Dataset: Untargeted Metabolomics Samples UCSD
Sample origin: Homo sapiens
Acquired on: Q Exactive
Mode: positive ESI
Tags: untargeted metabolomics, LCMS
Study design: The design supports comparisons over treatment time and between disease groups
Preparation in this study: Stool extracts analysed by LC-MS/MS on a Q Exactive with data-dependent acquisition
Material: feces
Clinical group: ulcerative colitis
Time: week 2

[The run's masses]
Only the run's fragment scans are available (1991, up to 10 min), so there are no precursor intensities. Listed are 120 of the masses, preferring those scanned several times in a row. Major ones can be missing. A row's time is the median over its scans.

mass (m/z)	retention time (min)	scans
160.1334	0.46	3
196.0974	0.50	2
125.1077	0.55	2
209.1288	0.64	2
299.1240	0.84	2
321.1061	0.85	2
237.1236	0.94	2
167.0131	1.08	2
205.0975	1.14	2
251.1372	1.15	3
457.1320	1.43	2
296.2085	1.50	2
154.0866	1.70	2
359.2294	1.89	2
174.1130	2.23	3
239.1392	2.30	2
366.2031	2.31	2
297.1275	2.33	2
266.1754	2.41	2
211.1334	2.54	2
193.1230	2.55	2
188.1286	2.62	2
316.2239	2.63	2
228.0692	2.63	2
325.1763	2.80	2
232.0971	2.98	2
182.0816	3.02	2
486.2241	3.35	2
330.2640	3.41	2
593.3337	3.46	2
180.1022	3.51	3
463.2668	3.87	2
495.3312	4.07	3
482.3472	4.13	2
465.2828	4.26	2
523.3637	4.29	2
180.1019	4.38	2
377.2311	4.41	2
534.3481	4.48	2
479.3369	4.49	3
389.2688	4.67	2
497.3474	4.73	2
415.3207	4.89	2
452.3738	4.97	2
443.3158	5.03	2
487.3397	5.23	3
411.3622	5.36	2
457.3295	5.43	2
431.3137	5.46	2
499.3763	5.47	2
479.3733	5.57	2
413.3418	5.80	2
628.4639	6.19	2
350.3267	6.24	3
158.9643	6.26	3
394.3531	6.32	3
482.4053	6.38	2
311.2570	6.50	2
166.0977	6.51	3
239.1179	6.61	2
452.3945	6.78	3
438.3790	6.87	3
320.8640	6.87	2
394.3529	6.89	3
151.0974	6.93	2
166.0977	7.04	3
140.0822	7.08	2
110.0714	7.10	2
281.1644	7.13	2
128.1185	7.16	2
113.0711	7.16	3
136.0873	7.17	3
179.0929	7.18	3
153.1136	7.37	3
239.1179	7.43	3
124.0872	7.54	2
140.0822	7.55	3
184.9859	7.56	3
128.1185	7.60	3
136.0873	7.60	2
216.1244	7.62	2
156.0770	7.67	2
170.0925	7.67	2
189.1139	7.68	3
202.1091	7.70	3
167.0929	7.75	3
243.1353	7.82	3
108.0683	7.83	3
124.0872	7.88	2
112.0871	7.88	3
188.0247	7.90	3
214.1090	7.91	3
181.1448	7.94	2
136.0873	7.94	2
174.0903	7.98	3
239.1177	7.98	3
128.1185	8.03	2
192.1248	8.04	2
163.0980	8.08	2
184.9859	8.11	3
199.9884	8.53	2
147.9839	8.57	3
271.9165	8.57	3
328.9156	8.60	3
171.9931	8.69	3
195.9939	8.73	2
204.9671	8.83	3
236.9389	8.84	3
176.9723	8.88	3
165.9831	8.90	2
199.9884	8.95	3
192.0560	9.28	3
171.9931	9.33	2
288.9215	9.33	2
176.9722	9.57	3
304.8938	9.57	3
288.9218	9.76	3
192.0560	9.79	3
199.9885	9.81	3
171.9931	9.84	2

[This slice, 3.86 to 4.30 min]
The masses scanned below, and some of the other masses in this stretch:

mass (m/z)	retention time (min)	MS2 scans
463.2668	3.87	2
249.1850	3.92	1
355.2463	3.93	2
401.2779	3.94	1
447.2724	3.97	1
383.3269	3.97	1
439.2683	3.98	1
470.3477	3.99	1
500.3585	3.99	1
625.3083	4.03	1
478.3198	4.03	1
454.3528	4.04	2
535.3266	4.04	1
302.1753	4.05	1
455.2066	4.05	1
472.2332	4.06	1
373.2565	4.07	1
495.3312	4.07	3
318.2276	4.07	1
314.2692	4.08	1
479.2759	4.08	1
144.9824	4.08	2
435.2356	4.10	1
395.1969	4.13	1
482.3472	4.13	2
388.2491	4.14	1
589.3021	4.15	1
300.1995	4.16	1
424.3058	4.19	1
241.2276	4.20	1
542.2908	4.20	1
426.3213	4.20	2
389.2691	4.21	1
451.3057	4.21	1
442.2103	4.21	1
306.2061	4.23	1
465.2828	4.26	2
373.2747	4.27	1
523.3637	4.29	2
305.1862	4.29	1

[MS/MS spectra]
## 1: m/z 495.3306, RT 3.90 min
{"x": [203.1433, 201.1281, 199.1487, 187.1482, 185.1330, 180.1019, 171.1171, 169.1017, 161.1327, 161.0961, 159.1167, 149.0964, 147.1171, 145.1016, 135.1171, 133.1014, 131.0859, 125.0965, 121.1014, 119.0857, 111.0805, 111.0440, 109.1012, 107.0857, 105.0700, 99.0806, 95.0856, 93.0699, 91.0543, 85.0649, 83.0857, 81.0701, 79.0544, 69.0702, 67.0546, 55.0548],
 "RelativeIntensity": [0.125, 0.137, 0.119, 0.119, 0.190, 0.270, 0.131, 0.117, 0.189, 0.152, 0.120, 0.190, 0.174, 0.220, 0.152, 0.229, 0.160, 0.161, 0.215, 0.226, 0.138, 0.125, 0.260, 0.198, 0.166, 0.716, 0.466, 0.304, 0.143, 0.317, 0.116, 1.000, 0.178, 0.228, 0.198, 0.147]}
Composition C28H47O7+; not identified further.
Chance of each structure for C28H46O7 [M+H]+:
- Pladienolide A, CCC(O)C(C)C1OC1CC(C)C=CC=C(C)C1OC(=O)CC(O)CCC(C)(O)C(O)C=CC1C: 0.10
- CCC(O)C(C)C1OC1CC(C)C=CC=CC1OC(=O)C(C)C(O)CCC(C)(O)C(O)C=CC1C: 0.07
- CCC(O)C(C)C1OC1CC(C)(O)C=CC=C(C)C1OC(=O)CC(O)CCC(C)(O)CC=CC1C: 0.04
- CCC(O)C(C)C1OC1CC(C)C=CC=C(C)C1OC(=O)CC(O)CCC(C)(O)CCC(=O)C1C: 0.03
- not listed: 0.76
Peak formulas, by exact mass:
- 55.0548 C4H7+
- 67.0546 C5H7+
- 69.0702 C5H9+
- 79.0544 C6H7+
- 81.0701 C6H9+
- 83.0857 C6H11+
- 85.0649 C5H9O+
- 91.0543 C7H7+
- 93.0699 C7H9+
- 95.0856 C7H11+
- 99.0806 C6H11O+
- 105.0700 C8H9+
- 107.0857 C8H11+
- 109.1012 C8H13+
- 111.0440 C6H7O2+
- 111.0805 C7H11O+
- 119.0857 C9H11+
- 121.1014 C9H13+
- 125.0965 C8H13O+
- 131.0859 C10H11+
- 133.1014 C10H13+
- 135.1171 C10H15+
- 145.1016 C11H13+
- 147.1171 C11H15+
- 149.0964 C10H13O+
- 159.1167 C12H15+
- 161.0961 C11H13O+
- 161.1327 C12H17+
- 169.1017 C13H13+
- 171.1171 C13H15+
- 185.1330 C14H17+
- 187.1482 C14H19+
- 199.1487 C15H19+
- 201.1281 C14H17O+
- 203.1433 C14H19O+

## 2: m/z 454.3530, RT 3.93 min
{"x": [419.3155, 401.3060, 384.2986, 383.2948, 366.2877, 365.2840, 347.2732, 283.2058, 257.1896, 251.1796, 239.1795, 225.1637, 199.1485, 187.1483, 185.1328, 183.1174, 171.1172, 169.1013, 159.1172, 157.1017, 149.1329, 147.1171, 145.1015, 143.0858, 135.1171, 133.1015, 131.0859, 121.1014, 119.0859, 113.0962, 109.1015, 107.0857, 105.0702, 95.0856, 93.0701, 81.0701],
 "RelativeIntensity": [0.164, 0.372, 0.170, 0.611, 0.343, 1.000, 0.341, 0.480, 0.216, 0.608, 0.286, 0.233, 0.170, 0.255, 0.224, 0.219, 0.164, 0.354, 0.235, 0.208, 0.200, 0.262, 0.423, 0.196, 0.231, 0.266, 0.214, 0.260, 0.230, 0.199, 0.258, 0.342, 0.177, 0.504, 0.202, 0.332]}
Likely formula C26H44O5 ([M+NH4]+, ion C26H48NO5+). Class: Steroids and steroid derivatives.
Peak formulas, by exact mass:
- 81.0701 C6H9+
- 93.0701 C7H9+
- 95.0856 C7H11+
- 105.0702 C8H9+
- 107.0857 C8H11+
- 109.1015 C8H13+
- 113.0962 C7H13O+
- 119.0859 C9H11+
- 121.1014 C9H13+
- 131.0859 C10H11+
- 133.1015 C10H13+
- 135.1171 C10H15+
- 143.0858 C11H11+
- 145.1015 C11H13+
- 147.1171 C11H15+
- 149.1329 C11H17+
- 157.1017 C12H13+
- 159.1172 C12H15+
- 169.1013 C13H13+
- 171.1172 C13H15+
- 183.1174 C14H15+
- 185.1328 C14H17+
- 187.1483 C14H19+
- 199.1485 C15H19+
- 225.1637 C17H21+
- 239.1795 C18H23+
- 365.2840 C26H37O+
- 383.2948 C26H39O2+
- 401.3060 C26H41O3+ (2 H2O + NH3 lost)
- 419.3155 C26H43O4+ (H2O + NH3 lost)

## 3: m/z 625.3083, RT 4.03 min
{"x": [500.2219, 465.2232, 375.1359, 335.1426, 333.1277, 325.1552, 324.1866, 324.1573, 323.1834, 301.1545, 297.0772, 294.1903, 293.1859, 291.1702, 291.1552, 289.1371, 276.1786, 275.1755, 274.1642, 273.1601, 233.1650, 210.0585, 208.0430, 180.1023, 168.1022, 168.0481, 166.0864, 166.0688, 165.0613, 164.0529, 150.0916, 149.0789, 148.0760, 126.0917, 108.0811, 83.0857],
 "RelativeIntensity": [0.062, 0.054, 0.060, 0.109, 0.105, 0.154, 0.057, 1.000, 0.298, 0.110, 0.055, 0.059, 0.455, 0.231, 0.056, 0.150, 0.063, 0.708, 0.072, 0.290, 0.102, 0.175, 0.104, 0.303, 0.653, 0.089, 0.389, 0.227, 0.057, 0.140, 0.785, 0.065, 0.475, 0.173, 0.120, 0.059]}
Likely formula C33H44N4O6S ([M+H]+, ion C33H45N4O6S+). Class: Tetrapyrroles and derivatives.
Peak formulas, by exact mass:
- 83.0857 C6H11+
- 108.0811 C7H10N+
- 126.0917 C7H12NO+
- 148.0760 C9H10NO+
- 150.0916 C9H12NO+
- 164.0529 C9H10NS+
- 166.0688 C9H12NS+
- 166.0864 C9H12NO2+
- 168.0481 C8H10NOS+
- 168.1022 C9H14NO2+
- 180.1023 C10H14NO2+
- 208.0430 C10H10NO2S+
- 210.0585 C10H12NO2S+
- 233.1650 C14H21N2O+
- 273.1601 C16H21N2O2+
- 275.1755 C16H23N2O2+
- 289.1371 C16H21N2OS+
- 291.1552 C12H23N2O6+
- 291.1702 C16H23N2O3+
- 293.1859 C16H25N2O3+
- 323.1834 C22H27S+
- 324.1573 C17H24O6+•
- 375.1359 C22H19N2O4+
- 465.2232 C27H33N2O3S+
- 500.2219 C26H34N3O5S+

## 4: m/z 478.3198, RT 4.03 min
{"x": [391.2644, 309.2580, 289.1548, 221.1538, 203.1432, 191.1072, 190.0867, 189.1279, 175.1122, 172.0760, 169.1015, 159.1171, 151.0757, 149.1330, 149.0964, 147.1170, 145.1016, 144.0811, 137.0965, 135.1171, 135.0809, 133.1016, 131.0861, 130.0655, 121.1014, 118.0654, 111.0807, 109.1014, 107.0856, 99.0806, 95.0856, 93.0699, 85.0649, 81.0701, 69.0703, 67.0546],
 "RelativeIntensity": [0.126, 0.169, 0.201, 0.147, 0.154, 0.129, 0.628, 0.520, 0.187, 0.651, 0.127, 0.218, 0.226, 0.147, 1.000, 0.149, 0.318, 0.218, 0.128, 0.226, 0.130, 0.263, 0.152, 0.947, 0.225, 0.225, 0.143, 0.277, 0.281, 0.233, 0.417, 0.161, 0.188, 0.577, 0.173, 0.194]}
Ranked ion formulas (unconfirmed): C24H48NO6S+, score 0.60. If C24H48NO6S+: fragments: 309.2580 C23H33+, 221.1538 C14H21O2+, 203.1432 C14H19O+, 191.1072 C12H15O2+, 190.0867 C11H12NO2+, 189.1279 C13H17O+, 175.1122 C12H15O+, 172.0760 C11H10NO+, 169.1015 C13H13+, 159.1171 C12H15+, 151.0757 C9H11O2+, 149.1330 C11H17+, 149.0964 C10H13O+, 147.1170 C11H15+, 145.1016 C11H13+, 144.0811 C10H10N+, 137.0965 C9H13O+, 135.1171 C10H15+, 135.0809 C9H11O+, 133.1016 C10H13+, 131.0861 C10H11+, 130.0655 C9H8N+, 121.1014 C9H13+, 118.0654 C8H8N+, 111.0807 C7H11O+, 109.1014 C8H13+, 107.0856 C8H11+, 99.0806 C6H11O+, 95.0856 C7H11+, 93.0699 C7H9+, 85.0649 C5H9O+, 81.0701 C6H9+, 69.0703 C5H9+, 67.0546 C5H7+. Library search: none.

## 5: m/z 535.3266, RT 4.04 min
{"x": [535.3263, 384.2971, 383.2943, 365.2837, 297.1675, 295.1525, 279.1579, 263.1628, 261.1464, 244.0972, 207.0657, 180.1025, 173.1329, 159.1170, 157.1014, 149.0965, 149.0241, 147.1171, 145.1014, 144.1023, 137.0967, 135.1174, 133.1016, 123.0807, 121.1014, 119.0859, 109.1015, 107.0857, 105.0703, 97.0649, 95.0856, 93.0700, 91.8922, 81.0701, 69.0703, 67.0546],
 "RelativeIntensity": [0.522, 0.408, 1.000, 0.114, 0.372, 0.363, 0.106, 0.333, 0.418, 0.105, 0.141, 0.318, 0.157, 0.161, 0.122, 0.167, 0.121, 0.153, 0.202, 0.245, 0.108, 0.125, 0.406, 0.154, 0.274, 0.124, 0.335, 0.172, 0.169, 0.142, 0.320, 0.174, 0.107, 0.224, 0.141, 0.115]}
Best ion formula, uncertain: C30H47O8+.
Peak formulas, by exact mass:
- 67.0546 C5H7+
- 69.0703 C5H9+
- 81.0701 C6H9+
- 93.0700 C7H9+
- 95.0856 C7H11+
- 97.0649 C6H9O+
- 105.0703 C8H9+
- 107.0857 C8H11+
- 109.1015 C8H13+
- 119.0859 C9H11+
- 121.1014 C9H13+
- 123.0807 C8H11O+
- 133.1016 C10H13+
- 135.1174 C10H15+
- 137.0967 C9H13O+
- 145.1014 C11H13+
- 147.1171 C11H15+
- 149.0241 C8H5O3+
- 149.0965 C10H13O+
- 157.1014 C12H13+
- 159.1170 C12H15+
- 173.1329 C13H17+
- 207.0657 C11H11O4+
- 365.2837 C26H37O+
- 383.2943 C26H39O2+
- 535.3263 C30H47O8+ (precursor)

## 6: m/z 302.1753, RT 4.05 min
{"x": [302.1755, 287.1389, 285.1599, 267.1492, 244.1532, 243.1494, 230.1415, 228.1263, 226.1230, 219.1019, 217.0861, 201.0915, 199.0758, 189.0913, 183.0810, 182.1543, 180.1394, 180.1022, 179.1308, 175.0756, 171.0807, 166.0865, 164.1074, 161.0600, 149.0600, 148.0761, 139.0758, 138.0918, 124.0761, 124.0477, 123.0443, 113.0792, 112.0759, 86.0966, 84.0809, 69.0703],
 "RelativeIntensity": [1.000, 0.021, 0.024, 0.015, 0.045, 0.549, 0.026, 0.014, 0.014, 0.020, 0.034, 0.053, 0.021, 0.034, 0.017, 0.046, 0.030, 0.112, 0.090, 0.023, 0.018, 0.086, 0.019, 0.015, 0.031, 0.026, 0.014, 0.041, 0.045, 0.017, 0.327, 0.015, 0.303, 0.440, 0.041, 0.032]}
Likely formula C18H23NO3 ([M+H]+, ion C18H24NO3+).
Chance of each structure for C18H23NO3 [M+H]+:
- O=C(C=CC=CCCc1ccc(O)c(O)c1)N1CCCCC1 (in silico): 0.17
- not listed: 0.83
Peak formulas, by exact mass:
- 69.0703 C5H9+
- 84.0809 C5H10N+
- 86.0966 C5H12N+
- 112.0759 C6H10NO+
- 123.0443 C7H7O2+
- 124.0761 C7H10NO+
- 138.0918 C8H12NO+
- 148.0761 C9H10NO+
- 149.0600 C9H9O2+
- 166.0865 C9H12NO2+
- 175.0756 C11H11O2+
- 179.1308 C11H17NO+•
- 180.1022 C10H14NO2+
- 180.1394 C11H18NO+
- 182.1543 C11H20NO+
- 189.0913 C12H13O2+
- 201.0915 C13H13O2+
- 217.0861 C13H13O3+ (C5H11N lost)
- 302.1755 C18H24NO3+ (precursor)

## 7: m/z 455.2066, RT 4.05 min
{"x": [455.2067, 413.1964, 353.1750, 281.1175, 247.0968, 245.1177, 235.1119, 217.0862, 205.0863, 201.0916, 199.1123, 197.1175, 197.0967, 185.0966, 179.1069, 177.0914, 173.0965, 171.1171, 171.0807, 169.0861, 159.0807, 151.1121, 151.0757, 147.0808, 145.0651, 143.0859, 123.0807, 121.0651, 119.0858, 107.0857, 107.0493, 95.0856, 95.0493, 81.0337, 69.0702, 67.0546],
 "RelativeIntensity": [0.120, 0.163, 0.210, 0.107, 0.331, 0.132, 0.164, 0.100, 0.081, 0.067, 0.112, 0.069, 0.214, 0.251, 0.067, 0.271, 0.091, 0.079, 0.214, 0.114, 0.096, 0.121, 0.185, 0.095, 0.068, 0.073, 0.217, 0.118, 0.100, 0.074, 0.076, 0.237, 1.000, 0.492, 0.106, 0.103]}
Composition C26H31O7+; not identified further.
Peak formulas, by exact mass:
- 67.0546 C5H7+
- 69.0702 C5H9+
- 81.0337 C5H5O+
- 95.0493 C6H7O+
- 95.0856 C7H11+
- 107.0493 C7H7O+
- 107.0857 C8H11+
- 119.0858 C9H11+
- 121.0651 C8H9O+
- 123.0807 C8H11O+
- 143.0859 C11H11+
- 145.0651 C10H9O+
- 147.0808 C10H11O+
- 151.0757 C9H11O2+
- 151.1121 C10H15O+
- 159.0807 C11H11O+
- 169.0861 C9H13O3+
- 171.0807 C12H11O+
- 171.1171 C13H15+
- 173.0965 C12H13O+
- 177.0914 C11H13O2+
- 179.1069 C11H15O2+
- 185.0966 C13H13O+
- 197.0967 C14H13O+
- 197.1175 C11H17O3+
- 199.1123 C14H15O+
- 201.0916 C13H13O2+
- 205.0863 C12H13O3+
- 217.0862 C13H13O3+
- 235.1119 C17H15O+
- 245.1177 C15H17O3+
- 247.0968 C14H15O4+
- 281.1175 C18H17O3+
- 353.1750 C22H25O4+
- 413.1964 C24H29O6+ (C2H2O lost)
- 455.2067 C26H31O7+ (precursor)

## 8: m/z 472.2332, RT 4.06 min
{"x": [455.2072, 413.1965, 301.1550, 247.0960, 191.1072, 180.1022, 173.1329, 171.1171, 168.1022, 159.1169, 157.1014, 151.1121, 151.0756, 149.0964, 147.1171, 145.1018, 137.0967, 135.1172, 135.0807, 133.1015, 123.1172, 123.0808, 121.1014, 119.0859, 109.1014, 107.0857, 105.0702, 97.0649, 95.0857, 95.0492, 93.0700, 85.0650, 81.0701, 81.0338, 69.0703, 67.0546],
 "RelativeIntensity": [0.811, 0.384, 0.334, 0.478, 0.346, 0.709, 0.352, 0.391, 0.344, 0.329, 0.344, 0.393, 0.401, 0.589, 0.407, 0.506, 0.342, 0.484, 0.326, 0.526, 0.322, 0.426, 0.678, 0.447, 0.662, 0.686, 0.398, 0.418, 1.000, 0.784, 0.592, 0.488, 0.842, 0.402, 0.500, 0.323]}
Best ion formula, uncertain: C26H34NO7+.
Peak formulas, by exact mass:
- 67.0546 C5H7+
- 69.0703 C5H9+
- 81.0338 C5H5O+
- 81.0701 C6H9+
- 85.0650 C5H9O+
- 93.0700 C7H9+
- 95.0492 C6H7O+
- 95.0857 C7H11+
- 97.0649 C6H9O+
- 105.0702 C8H9+
- 107.0857 C8H11+
- 109.1014 C8H13+
- 119.0859 C9H11+
- 121.1014 C9H13+
- 123.0808 C8H11O+
- 123.1172 C9H15+
- 133.1015 C10H13+
- 135.0807 C9H11O+
- 135.1172 C10H15+
- 137.0967 C9H13O+
- 145.1018 C11H13+
- 147.1171 C11H15+
- 149.0964 C10H13O+
- 151.0756 C9H11O2+
- 151.1121 C10H15O+
- 157.1014 C12H13+
- 159.1169 C12H15+
- 168.1022 C9H14NO2+
- 171.1171 C13H15+
- 173.1329 C13H17+
- 180.1022 C10H14NO2+
- 191.1072 C12H15O2+
- 247.0960 C14H15O4+
- 413.1965 C24H29O6+ (C2H5NO lost)
- 455.2072 C26H31O7+ (NH3 lost)

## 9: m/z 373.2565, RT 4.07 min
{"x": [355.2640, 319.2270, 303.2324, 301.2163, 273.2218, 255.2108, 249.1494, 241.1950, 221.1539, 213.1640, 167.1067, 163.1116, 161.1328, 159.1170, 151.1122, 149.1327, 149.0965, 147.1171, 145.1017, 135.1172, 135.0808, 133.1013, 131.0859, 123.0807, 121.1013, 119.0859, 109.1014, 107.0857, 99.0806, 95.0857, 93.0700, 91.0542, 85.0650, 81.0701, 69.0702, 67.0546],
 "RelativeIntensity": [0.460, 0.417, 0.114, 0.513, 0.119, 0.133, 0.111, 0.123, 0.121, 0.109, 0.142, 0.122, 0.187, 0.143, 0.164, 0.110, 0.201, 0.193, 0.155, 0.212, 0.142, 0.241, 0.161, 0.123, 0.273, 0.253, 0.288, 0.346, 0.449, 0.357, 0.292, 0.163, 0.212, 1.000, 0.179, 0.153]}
Low-mass fragments fit 161.1328 C12H17+, 159.1170 C12H15+, 151.1122 C10H15O+, 149.1327 C11H17+, 149.0965 C10H13O+, 147.1171 C11H15+, 145.1017 C11H13+, 135.1172 C10H15+, 135.0808 C9H11O+, 133.1013 C10H13+, 131.0859 C10H11+, 123.0807 C8H11O+, 121.1013 C9H13+, 119.0859 C9H11+, 109.1014 C8H13+, 107.0857 C8H11+, 99.0806 C6H11O+, 95.0857 C7H11+, 93.0700 C7H9+, 91.0542 C7H7+, 85.0650 C5H9O+, 81.0701 C6H9+, 69.0702 C5H9+, 67.0546 C5H7+. Possible markers: 91.0542 (benzyl or tropylium). Formula: undetermined. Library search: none.

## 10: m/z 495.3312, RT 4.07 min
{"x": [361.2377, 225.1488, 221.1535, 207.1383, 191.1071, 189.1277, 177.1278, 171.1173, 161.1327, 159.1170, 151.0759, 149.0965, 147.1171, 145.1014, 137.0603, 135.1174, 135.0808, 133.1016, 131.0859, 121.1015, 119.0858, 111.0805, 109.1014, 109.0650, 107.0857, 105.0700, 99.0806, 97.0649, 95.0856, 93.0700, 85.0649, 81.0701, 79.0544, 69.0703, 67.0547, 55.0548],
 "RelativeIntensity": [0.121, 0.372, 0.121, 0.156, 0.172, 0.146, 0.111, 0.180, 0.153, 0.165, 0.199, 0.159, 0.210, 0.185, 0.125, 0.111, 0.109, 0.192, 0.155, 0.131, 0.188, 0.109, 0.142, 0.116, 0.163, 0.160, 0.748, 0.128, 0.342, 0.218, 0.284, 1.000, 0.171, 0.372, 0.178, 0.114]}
Composition C28H47O7+; not identified further.
Chance of each structure for C28H46O7 [M+H]+:
- Pladienolide A, CCC(O)C(C)C1OC1CC(C)C=CC=C(C)C1OC(=O)CC(O)CCC(C)(O)C(O)C=CC1C: 0.10
- CCC(O)C(C)C1OC1CC(C)C=CC=CC1OC(=O)C(C)C(O)CCC(C)(O)C(O)C=CC1C: 0.07
- CCC(O)C(C)C1OC1CC(C)(O)C=CC=C(C)C1OC(=O)CC(O)CCC(C)(O)CC=CC1C: 0.04
- CCC(O)C(C)C1OC1CC(C)C=CC=C(C)C1OC(=O)CC(O)CCC(C)(O)CCC(=O)C1C: 0.03
- not listed: 0.76
Peak formulas, by exact mass:
- 55.0548 C4H7+
- 67.0547 C5H7+
- 69.0703 C5H9+
- 79.0544 C6H7+
- 81.0701 C6H9+
- 85.0649 C5H9O+
- 93.0700 C7H9+
- 95.0856 C7H11+
- 97.0649 C6H9O+
- 99.0806 C6H11O+
- 105.0700 C8H9+
- 107.0857 C8H11+
- 109.0650 C7H9O+
- 109.1014 C8H13+
- 111.0805 C7H11O+
- 119.0858 C9H11+
- 121.1015 C9H13+
- 131.0859 C10H11+
- 133.1016 C10H13+
- 135.0808 C9H11O+
- 135.1174 C10H15+
- 137.0603 C8H9O2+
- 145.1014 C11H13+
- 147.1171 C11H15+
- 149.0965 C10H13O+
- 151.0759 C9H11O2+
- 159.1170 C12H15+
- 161.1327 C12H17+
- 171.1173 C13H15+
- 177.1278 C12H17O+
- 189.1277 C13H17O+
- 191.1071 C12H15O2+
- 207.1383 C13H19O2+
- 221.1535 C14H21O2+
- 225.1488 C13H21O3+
- 361.2377 C22H33O4+

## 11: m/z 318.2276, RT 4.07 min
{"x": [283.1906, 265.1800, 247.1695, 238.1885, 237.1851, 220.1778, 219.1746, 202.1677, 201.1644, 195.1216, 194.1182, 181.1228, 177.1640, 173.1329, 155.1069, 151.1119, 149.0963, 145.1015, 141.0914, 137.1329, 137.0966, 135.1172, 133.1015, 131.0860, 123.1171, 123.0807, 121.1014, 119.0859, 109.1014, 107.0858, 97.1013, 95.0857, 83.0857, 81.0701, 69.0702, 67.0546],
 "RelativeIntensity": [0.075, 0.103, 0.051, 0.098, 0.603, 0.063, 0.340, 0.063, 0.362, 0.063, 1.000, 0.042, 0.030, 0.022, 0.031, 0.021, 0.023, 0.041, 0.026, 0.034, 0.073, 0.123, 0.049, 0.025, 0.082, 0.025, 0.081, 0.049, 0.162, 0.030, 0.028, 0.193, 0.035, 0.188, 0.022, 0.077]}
Likely formula C16H28O5 ([M+NH4]+, ion C16H32NO5+). Class: Fatty Acyls.
Peak formulas, by exact mass:
- 67.0546 C5H7+
- 81.0701 C6H9+
- 95.0857 C7H11+
- 109.1014 C8H13+
- 119.0859 C9H11+
- 121.1014 C9H13+
- 123.1171 C9H15+
- 133.1015 C10H13+
- 135.1172 C10H15+
- 137.0966 C9H13O+
- 145.1015 C11H13+
- 201.1644 C15H21+
- 219.1746 C15H23O+
- 237.1851 C15H25O2+
- 247.1695 C16H23O2+
- 265.1800 C16H25O3+ (2 H2O + NH3 lost)
- 283.1906 C16H27O4+ (H2O + NH3 lost)

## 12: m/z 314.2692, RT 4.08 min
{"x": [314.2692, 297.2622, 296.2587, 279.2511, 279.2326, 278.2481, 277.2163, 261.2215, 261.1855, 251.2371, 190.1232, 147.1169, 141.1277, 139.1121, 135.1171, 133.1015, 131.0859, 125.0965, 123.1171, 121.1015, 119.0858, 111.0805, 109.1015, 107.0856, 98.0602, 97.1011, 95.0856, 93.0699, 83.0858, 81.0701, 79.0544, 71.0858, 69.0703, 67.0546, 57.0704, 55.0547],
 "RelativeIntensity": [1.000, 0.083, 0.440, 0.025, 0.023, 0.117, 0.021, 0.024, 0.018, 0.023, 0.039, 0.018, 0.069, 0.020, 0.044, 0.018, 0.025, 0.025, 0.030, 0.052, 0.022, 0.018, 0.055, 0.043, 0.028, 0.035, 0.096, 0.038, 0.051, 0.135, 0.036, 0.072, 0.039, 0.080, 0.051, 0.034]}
Composition C18H36NO3+; not identified further.
Peak formulas, by exact mass:
- 55.0547 C4H7+
- 57.0704 C4H9+
- 67.0546 C5H7+
- 69.0703 C5H9+
- 71.0858 C5H11+
- 79.0544 C6H7+
- 81.0701 C6H9+
- 83.0858 C6H11+
- 93.0699 C7H9+
- 95.0856 C7H11+
- 97.1011 C7H13+
- 98.0602 C5H8NO+
- 107.0856 C8H11+
- 109.1015 C8H13+
- 119.0858 C9H11+
- 121.1015 C9H13+
- 123.1171 C9H15+
- 125.0965 C8H13O+
- 131.0859 C10H11+
- 133.1015 C10H13+
- 135.1171 C10H15+
- 139.1121 C9H15O+
- 141.1277 C9H17O+
- 147.1169 C11H15+
- 251.2371 C17H31O+ (CH5NO2 lost)
- 261.2215 C18H29O+ (2 H2O + NH3 lost)
- 278.2481 C18H32NO+ (2 H2O lost)
- 279.2326 C18H31O2+ (H2O + NH3 lost)
- 296.2587 C18H34NO2+ (H2O lost)
- 314.2692 C18H36NO3+ (precursor)

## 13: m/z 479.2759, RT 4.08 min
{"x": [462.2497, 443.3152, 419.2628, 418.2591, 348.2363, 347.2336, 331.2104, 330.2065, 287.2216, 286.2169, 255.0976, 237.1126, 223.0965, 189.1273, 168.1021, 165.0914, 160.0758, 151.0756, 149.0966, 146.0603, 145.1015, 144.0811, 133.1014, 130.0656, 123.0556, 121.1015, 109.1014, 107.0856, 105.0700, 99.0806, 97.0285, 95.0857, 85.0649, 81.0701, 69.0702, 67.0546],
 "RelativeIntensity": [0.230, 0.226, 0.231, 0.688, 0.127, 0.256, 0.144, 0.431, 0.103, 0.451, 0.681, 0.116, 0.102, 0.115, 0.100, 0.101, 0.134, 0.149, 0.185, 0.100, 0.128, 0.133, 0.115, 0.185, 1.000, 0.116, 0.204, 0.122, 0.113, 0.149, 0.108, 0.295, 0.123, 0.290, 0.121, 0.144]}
Best ion formula, uncertain: C25H39N2O7+.
Peak formulas, by exact mass:
- 67.0546 C5H7+
- 69.0702 C5H9+
- 81.0701 C6H9+
- 85.0649 C5H9O+
- 95.0857 C7H11+
- 97.0285 C5H5O2+
- 99.0806 C6H11O+
- 105.0700 C8H9+
- 107.0856 C8H11+
- 109.1014 C8H13+
- 121.1015 C9H13+
- 123.0556 C6H7N2O+
- 130.0656 C9H8N+
- 133.1014 C10H13+
- 144.0811 C10H10N+
- 145.1015 C11H13+
- 146.0603 C9H8NO+
- 149.0966 C10H13O+
- 151.0756 C9H11O2+
- 160.0758 C10H10NO+
- 165.0914 C10H13O2+
- 168.1021 C9H14NO2+
- 189.1273 C13H17O+
- 223.0965 C12H15O4+
- 237.1126 C13H17O4+
- 255.0976 C11H15N2O5+
- 286.2169 C19H28NO+
- 330.2065 C20H28NO3+
- 347.2336 C20H31N2O3+
- 418.2591 C24H36NO5+ (CH3NO2 lost)
- 462.2497 C25H36NO7+ (NH3 lost)

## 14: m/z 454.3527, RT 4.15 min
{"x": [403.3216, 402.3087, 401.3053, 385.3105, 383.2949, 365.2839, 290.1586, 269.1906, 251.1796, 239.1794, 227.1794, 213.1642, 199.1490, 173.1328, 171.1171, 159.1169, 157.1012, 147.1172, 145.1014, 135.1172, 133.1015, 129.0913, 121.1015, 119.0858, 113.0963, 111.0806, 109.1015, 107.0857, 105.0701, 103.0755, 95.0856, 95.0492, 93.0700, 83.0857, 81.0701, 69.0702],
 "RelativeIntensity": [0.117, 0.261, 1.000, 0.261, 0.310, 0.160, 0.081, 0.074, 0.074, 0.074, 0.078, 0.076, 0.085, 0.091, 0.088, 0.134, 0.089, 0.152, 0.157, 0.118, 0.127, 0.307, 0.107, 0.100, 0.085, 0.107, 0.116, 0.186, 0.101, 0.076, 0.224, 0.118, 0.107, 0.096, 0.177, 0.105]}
Likely formula C26H44O5 ([M+NH4]+, ion C26H48NO5+). Class: Steroids and steroid derivatives.
Peak formulas, by exact mass:
- 69.0702 C5H9+
- 81.0701 C6H9+
- 83.0857 C6H11+
- 93.0700 C7H9+
- 95.0492 C6H7O+
- 95.0856 C7H11+
- 103.0755 C5H11O2+
- 105.0701 C8H9+
- 107.0857 C8H11+
- 109.1015 C8H13+
- 111.0806 C7H11O+
- 113.0963 C7H13O+
- 119.0858 C9H11+
- 121.1015 C9H13+
- 129.0913 C7H13O2+
- 133.1015 C10H13+
- 135.1172 C10H15+
- 145.1014 C11H13+
- 147.1172 C11H15+
- 157.1012 C12H13+
- 159.1169 C12H15+
- 171.1171 C13H15+
- 173.1328 C13H17+
- 199.1490 C15H19+
- 213.1642 C16H21+
- 227.1794 C17H23+
- 239.1794 C18H23+
- 365.2839 C26H37O+
- 383.2949 C26H39O2+
- 401.3053 C26H41O3+ (2 H2O + NH3 lost)

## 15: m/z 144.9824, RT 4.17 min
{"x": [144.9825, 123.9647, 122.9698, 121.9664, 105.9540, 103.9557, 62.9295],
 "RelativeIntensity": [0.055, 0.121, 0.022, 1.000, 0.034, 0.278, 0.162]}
Reads as inorganic or metal-containing ion.

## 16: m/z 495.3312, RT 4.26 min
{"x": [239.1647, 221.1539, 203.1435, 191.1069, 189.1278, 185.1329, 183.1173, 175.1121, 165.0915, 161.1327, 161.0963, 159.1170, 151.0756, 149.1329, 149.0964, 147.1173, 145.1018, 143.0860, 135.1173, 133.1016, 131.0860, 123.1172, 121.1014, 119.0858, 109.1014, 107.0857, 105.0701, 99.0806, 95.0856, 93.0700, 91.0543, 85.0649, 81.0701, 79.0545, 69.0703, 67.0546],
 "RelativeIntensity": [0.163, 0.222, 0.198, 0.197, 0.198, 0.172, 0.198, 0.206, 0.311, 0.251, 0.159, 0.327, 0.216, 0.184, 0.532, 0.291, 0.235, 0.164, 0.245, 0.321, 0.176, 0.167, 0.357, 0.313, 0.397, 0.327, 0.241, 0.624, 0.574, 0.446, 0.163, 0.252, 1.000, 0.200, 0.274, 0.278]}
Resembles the [M+H]+ spectrum of carbenoxolone (CC1(C(=O)O)CCC2(C)CCC3(C)C(=CC(=O)C4C5(C)CCC(OC(=O)CCC(=O)O)C(C)(C)C5CCC43C)C2C1, m/z 571.3629); the precursor differs by -C6H4. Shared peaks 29, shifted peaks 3. That gives C28H46O7 ([M+H]+). The link is tentative.
Peak formulas, by exact mass:
- 67.0546 C5H7+
- 69.0703 C5H9+
- 79.0545 C6H7+
- 81.0701 C6H9+
- 85.0649 C5H9O+
- 91.0543 C7H7+
- 93.0700 C7H9+
- 95.0856 C7H11+
- 99.0806 C6H11O+
- 105.0701 C8H9+
- 107.0857 C8H11+
- 109.1014 C8H13+
- 119.0858 C9H11+
- 121.1014 C9H13+
- 123.1172 C9H15+
- 131.0860 C10H11+
- 133.1016 C10H13+
- 135.1173 C10H15+
- 143.0860 C11H11+
- 145.1018 C11H13+
- 147.1173 C11H15+
- 149.0964 C10H13O+
- 149.1329 C11H17+
- 159.1170 C12H15+
- 161.0963 C11H13O+
- 161.1327 C12H17+
- 175.1121 C12H15O+
- 189.1278 C13H17O+

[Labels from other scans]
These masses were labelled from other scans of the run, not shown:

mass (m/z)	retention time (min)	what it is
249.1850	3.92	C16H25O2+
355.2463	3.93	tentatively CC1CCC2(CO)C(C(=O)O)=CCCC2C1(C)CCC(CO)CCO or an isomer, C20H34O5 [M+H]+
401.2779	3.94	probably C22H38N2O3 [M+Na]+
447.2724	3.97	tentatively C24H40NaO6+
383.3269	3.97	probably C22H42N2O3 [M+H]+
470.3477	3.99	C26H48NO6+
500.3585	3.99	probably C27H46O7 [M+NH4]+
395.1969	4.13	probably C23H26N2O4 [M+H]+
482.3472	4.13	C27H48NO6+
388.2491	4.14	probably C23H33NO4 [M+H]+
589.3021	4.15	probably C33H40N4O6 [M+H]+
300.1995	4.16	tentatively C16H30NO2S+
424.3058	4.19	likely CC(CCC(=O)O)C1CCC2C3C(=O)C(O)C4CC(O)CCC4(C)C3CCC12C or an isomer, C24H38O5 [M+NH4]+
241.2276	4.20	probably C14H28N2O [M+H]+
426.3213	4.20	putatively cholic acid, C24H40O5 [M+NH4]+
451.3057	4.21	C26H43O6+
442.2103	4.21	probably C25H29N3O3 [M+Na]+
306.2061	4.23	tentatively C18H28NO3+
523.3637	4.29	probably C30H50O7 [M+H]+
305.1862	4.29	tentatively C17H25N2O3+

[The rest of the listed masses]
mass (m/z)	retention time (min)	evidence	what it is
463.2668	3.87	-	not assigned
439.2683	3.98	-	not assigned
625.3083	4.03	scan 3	probably C33H44N4O6S [M+H]+
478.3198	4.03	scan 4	not assigned
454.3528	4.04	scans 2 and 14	probably C26H44O5 [M+NH4]+
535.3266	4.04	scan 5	tentatively C30H47O8+
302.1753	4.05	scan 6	probably C18H23NO3 [M+H]+
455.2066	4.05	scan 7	C26H31O7+
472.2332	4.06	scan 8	tentatively C26H34NO7+
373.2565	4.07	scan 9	not assigned
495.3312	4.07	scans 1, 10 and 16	probably C28H46O7 [M+H]+
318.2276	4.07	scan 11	probably C16H28O5 [M+NH4]+
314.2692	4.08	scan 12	C18H36NO3+
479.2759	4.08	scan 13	tentatively C25H39N2O7+
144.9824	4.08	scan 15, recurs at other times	probably an inorganic or metal-containing ion (perhaps background, or a peak's tail)
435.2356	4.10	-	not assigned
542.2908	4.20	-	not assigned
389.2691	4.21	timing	probably [M+H-H2O]+ of the molecule that gives 424.3058 (C24H38O5)
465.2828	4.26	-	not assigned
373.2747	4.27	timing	probably [M+H-2H2O]+ of the molecule that gives 426.3213 (putatively cholic acid)

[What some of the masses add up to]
- At 4.19 min, 2 masses probably come from one molecule, likely CC(CCC(=O)O)C1CCC2C3C(=O)C(O)C4CC(O)CCC4(C)C3CCC12C or an isomer (C24H38O5): 424.3058 [M+NH4]+ and 389.2691 [M+H-H2O]+.
- At 4.20 min, 2 masses probably come from one molecule, putatively cholic acid (C24H40O5): 426.3213 [M+NH4]+ and 373.2747 [M+H-2H2O]+.